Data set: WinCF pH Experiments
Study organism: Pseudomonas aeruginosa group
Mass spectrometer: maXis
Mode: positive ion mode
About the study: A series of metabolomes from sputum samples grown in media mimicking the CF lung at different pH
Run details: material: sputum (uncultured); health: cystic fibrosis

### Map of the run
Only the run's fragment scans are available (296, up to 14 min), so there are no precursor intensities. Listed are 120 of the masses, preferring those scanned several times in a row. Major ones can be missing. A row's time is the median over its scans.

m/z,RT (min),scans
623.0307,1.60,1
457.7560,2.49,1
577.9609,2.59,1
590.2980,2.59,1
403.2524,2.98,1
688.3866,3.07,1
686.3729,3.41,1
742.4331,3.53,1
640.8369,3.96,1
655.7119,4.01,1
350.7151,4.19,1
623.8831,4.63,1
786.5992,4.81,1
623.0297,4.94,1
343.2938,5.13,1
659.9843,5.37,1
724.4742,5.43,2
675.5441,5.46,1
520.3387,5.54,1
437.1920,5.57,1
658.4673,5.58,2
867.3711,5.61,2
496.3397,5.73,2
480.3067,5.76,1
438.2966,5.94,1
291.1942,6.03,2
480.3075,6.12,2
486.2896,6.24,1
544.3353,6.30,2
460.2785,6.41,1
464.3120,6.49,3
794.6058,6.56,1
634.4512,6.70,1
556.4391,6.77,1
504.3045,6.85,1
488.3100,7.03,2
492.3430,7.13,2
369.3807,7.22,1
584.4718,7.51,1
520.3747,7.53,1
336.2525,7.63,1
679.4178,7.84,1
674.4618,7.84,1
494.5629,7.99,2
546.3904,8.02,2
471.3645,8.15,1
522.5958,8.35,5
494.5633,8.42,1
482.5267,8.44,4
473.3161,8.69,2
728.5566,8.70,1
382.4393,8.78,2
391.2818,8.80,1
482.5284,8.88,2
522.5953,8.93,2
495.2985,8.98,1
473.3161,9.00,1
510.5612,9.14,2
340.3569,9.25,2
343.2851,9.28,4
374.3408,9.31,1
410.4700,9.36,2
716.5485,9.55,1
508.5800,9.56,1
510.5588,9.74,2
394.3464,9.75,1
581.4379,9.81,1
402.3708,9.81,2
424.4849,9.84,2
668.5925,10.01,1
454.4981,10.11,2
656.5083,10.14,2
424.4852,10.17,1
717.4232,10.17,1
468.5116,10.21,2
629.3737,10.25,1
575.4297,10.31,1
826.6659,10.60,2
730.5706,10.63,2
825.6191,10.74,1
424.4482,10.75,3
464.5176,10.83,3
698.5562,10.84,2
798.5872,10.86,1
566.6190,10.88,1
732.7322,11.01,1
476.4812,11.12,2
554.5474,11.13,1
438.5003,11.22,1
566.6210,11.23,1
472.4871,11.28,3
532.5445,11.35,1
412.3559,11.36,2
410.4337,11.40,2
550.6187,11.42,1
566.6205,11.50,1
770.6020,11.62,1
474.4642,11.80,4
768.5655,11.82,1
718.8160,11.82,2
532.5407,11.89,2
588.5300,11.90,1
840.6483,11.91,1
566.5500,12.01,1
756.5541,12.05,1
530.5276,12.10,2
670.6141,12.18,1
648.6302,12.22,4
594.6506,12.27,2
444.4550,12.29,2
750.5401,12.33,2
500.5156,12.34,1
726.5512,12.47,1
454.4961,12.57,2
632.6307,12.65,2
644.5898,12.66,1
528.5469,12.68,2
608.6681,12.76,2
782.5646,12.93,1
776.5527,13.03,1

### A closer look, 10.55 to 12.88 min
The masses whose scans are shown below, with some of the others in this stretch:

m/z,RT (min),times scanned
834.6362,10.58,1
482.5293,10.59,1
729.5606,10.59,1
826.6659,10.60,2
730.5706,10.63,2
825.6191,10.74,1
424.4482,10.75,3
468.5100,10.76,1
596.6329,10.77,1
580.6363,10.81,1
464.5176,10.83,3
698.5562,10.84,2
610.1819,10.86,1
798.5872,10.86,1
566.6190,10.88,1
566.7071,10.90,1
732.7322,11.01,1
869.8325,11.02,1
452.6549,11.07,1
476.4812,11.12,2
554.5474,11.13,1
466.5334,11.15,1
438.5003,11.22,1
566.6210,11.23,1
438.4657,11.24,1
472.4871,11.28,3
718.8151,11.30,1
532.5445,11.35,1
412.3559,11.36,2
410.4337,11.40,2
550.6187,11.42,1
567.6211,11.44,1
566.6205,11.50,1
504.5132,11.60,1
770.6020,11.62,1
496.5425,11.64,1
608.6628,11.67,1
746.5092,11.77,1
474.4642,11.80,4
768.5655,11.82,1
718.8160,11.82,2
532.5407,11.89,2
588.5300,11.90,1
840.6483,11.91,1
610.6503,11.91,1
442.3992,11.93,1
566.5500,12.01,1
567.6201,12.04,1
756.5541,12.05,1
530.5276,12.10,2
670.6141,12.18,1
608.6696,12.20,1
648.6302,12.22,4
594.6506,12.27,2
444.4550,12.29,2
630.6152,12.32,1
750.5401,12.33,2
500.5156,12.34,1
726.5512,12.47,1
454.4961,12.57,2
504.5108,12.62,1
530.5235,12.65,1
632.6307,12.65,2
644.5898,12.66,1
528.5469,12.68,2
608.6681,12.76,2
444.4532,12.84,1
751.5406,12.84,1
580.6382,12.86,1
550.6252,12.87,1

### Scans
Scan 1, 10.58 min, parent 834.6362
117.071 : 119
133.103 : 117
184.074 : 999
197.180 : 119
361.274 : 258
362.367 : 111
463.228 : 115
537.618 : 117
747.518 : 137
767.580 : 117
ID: Best ion formula, uncertain: C47H90NNaO7P+. This ion alone may not settle the call.
Peak assignments:
361.274: C23H37O3+

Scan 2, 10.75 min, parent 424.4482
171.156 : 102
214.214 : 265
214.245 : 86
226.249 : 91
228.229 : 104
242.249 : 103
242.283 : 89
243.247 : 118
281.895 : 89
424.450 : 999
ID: Best ion formula, uncertain: C28H58NO+. A better scan would help confirm this.

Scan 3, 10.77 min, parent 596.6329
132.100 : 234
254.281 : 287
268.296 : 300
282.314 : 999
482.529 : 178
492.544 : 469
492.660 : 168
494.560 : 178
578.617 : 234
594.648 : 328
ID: Best ion formula, uncertain: C39H82NO2+. Much of the strong signal is not assigned to this ion.

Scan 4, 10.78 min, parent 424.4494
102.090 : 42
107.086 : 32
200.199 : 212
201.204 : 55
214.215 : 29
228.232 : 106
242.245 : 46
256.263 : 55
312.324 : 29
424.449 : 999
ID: Best ion formula, uncertain: C28H58NO+.

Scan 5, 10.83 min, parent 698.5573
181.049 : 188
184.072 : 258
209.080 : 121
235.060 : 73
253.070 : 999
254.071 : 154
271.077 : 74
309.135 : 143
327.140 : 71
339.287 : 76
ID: Best ion formula, uncertain: C40H76NO8+.
Peak assignments:
181.049: C9H9O4+
209.080: C11H13O4+
235.060: C12H11O5+
253.070: C12H13O6+
339.287: C21H39O3+

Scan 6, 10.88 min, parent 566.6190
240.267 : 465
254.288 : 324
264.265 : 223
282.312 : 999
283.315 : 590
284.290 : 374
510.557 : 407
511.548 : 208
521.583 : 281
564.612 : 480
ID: Precursor loses C4H8 to 510.557. No confident formula. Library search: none.

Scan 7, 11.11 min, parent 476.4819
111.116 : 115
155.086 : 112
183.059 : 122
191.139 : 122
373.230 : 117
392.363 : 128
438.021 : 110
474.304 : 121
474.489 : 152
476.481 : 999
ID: Best ion formula, uncertain: C30H63NNaO+. This ion alone may not settle the call.

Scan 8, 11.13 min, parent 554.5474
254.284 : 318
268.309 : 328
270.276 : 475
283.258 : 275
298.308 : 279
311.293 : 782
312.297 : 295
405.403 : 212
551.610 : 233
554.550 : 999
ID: Best ion formula, uncertain: C35H72NO3+. A better scan would help confirm this. Much of the strong signal is not assigned to this ion.

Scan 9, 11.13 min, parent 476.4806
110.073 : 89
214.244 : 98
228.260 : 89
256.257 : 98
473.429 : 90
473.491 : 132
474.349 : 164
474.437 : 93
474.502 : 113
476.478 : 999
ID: Best ion formula, uncertain: C30H63NNaO+. This ion alone may not settle the call.

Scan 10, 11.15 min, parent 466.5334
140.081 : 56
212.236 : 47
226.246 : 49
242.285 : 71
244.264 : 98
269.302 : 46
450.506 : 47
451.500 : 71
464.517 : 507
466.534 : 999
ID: Best ion formula, uncertain: C32H68N+.

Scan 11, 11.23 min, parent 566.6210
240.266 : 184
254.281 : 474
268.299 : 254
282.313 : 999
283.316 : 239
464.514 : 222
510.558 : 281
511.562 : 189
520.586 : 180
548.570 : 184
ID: Best ion formula, uncertain: C38H80NO+. A better scan would help confirm this. Much of the strong signal is not assigned to this ion.

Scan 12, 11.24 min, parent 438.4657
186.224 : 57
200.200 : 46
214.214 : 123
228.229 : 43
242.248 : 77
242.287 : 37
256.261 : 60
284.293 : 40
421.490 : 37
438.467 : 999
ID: Best ion formula, uncertain: C29H60NO+. A better scan would help confirm this.

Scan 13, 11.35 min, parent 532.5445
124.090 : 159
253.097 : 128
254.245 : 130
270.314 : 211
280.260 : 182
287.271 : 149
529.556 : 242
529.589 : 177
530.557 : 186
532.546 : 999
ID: Best ion formula, uncertain: C36H70NO+. A better scan would help confirm this. Much of the strong signal is not assigned to this ion.

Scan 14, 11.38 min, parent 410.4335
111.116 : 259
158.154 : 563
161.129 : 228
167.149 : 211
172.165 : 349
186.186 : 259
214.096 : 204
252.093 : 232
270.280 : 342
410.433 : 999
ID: Best ion formula, uncertain: C27H56NO+. A better scan would help confirm this. Much of the strong signal is not assigned to this ion.

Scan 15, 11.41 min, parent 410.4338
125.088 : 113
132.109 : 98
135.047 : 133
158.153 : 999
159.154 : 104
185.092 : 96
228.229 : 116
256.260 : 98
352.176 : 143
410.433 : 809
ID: Best ion formula, uncertain: C27H56NO+. A better scan would help confirm this.
Peak assignments:
158.153: C9H20NO+
410.433: precursor
Structure candidates for C27H55NO [M+H]+, most likely first:
N-octadecylnonanamide, CCCCCCCCCCCCCCCCCCNC(=O)CCCCCCCC: 0.14
something else: 0.86

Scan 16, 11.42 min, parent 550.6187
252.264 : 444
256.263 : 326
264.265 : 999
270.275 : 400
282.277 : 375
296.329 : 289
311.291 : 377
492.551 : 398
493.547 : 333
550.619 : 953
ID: No confident formula. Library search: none.

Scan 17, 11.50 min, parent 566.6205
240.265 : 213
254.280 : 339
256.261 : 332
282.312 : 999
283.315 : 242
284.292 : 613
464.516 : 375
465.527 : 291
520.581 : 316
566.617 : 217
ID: Best ion formula, uncertain: C38H80NO+. A better scan would help confirm this. Much of the strong signal is not assigned to this ion.

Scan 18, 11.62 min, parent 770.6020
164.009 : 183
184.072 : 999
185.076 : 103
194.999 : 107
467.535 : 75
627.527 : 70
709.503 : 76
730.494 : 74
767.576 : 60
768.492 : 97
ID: Level 3: PC O-36:3 | C44H84NO7P | [M+H]+. Sum composition; the individual chains are not resolved.
Peak assignments:
184.072: C5H15NO4P+

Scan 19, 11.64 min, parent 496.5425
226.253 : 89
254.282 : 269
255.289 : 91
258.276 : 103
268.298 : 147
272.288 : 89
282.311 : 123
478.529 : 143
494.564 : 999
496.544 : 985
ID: Best ion formula, uncertain: C33H70NO+. A better scan would help confirm this.

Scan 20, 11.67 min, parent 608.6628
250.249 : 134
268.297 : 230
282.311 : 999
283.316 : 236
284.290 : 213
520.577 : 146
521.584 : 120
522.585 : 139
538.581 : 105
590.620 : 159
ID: No confident formula. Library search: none.

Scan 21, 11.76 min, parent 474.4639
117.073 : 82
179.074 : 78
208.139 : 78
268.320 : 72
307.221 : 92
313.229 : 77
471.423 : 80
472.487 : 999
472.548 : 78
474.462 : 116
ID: No confident formula. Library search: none.

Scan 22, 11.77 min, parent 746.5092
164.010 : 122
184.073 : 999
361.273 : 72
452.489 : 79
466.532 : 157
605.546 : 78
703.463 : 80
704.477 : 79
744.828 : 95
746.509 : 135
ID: Best ion formula, uncertain: C43H73NO7P+. Likely class: Glycerophospholipids.
Peak assignments:
164.010: C4H7NO4P+
184.073: C5H15NO4P+
361.273: C23H37O3+
746.509: precursor

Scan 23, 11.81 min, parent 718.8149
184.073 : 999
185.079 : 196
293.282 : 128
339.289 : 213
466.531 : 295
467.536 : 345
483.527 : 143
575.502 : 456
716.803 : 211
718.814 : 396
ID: No confident formula. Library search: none.

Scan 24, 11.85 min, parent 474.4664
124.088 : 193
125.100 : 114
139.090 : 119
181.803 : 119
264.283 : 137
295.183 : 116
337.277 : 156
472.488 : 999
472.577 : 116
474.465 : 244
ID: Best ion formula, uncertain: C30H61NNaO+. This ion alone may not settle the call. Much of the strong signal is not assigned to this ion.

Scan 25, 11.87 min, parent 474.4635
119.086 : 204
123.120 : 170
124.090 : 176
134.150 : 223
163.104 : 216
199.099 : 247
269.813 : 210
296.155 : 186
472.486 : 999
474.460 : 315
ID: Best ion formula, uncertain: C30H61NNaO+. This ion alone may not settle the call. Much of the strong signal is not assigned to this ion.

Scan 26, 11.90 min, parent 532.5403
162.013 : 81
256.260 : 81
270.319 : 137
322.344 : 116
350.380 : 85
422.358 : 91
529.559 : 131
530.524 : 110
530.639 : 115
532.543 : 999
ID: Best ion formula, uncertain: C34H71NNaO+. This ion alone may not settle the call.

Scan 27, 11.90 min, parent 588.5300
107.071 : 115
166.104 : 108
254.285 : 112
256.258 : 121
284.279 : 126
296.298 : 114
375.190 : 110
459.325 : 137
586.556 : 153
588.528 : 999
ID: Best ion formula, uncertain: C36H71NNaO3+. This ion alone may not settle the call.

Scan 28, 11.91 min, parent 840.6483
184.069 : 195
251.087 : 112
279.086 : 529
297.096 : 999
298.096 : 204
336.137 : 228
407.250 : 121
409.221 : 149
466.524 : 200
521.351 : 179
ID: Best ion formula, uncertain: C48H91NO8P+.

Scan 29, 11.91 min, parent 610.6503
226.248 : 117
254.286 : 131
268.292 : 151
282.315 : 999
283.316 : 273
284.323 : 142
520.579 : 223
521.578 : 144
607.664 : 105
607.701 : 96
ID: Best ion formula, uncertain: C40H84NO2+.
Peak assignments:
282.315: C19H40N+
520.579: C36H74N+

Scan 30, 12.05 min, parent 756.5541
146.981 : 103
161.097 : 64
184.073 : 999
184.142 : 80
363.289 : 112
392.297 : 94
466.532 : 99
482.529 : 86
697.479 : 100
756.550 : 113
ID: Likely formula C42H78NO8P ([M+H]+, ion C42H79NO8P+). Likely class: Glycerophospholipids.
Peak assignments:
184.073: C5H15NO4P+
363.289: C23H39O3+
466.532: C32H68N+
482.529: C32H68NO+
697.479: C39H70O8P+
756.550: precursor

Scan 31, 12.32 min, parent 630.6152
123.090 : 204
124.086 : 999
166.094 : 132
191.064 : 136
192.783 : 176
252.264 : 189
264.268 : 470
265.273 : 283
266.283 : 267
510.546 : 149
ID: Lipid: Cer 18:1;O2/24:1 (C42H81NO3, [M+H-H2O]+). Double-bond positions are not determined.
Peak assignments:
264.268: C18H34N+
266.283: C18H36N+

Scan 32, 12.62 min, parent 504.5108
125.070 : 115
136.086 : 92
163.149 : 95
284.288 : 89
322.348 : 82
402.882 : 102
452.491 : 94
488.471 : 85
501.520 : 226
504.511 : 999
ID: Composition C32H67NNaO+; not identified further. This ion alone may not settle the call.

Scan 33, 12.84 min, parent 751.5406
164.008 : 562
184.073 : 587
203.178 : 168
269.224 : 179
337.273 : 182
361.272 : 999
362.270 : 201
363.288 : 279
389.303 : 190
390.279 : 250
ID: No confident formula. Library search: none.

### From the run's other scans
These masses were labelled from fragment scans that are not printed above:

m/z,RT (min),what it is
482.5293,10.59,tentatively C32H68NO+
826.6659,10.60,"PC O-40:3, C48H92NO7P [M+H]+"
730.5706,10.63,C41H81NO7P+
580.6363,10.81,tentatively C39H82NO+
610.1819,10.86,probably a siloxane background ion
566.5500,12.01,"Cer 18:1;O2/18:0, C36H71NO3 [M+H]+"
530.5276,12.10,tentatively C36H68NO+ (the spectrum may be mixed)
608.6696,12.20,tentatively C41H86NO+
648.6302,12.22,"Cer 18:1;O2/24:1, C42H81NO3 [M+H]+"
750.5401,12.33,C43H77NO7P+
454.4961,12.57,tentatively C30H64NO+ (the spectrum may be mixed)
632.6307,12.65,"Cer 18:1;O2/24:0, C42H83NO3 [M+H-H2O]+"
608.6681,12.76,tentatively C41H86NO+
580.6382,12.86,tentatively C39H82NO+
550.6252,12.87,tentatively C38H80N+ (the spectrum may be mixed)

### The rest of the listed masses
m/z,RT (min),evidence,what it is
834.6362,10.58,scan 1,tentatively C47H90NNaO7P+
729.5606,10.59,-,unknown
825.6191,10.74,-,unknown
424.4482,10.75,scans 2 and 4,tentatively C28H58NO+
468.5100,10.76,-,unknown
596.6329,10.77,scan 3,tentatively C39H82NO2+ (the spectrum may be mixed)
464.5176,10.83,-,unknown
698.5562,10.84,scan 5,tentatively C40H76NO8+
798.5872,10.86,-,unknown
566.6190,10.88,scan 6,unknown
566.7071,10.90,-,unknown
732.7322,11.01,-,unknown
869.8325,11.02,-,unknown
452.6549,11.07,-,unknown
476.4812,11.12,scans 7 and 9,tentatively C30H63NNaO+
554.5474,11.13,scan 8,tentatively C35H72NO3+ (the spectrum may be mixed)
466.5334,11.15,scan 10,tentatively C32H68N+
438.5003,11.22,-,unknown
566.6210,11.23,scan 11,tentatively C38H80NO+ (the spectrum may be mixed)
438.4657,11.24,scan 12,tentatively C29H60NO+
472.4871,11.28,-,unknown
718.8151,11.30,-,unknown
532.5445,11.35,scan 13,tentatively C36H70NO+ (the spectrum may be mixed)
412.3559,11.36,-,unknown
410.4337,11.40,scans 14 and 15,tentatively C27H56NO+ (the spectrum may be mixed)
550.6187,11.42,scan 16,unknown
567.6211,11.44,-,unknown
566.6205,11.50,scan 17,tentatively C38H80NO+ (the spectrum may be mixed)
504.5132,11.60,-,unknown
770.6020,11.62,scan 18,"PC O-36:3, C44H84NO7P [M+H]+"
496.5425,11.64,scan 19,tentatively C33H70NO+
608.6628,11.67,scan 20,unknown
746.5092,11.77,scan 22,tentatively C43H73NO7P+
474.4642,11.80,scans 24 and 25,tentatively C30H61NNaO+ (the spectrum may be mixed)
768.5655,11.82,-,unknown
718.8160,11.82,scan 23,unknown
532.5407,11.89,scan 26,tentatively C34H71NNaO+
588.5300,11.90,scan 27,tentatively C36H71NNaO3+
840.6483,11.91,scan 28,tentatively C48H91NO8P+
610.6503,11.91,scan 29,tentatively C40H84NO2+
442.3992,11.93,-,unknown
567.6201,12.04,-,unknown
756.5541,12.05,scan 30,probably C42H78NO8P [M+H]+
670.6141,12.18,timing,probably [M+Na]+ of the molecule that gives 648.6302 (Cer 18:1;O2/24:1)
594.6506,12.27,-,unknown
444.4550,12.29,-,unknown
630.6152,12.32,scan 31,"Cer 18:1;O2/24:1, C42H81NO3 [M+H-H2O]+"
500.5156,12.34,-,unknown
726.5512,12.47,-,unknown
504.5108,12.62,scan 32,probably C32H67NNaO+
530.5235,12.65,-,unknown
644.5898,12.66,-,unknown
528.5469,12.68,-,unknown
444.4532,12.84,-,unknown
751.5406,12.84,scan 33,unknown

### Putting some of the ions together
- At 12.22 min, 2 masses probably come from one molecule, Cer 18:1;O2/24:1 (C42H81NO3): 648.6302 [M+H]+ and 670.6141 [M+Na]+.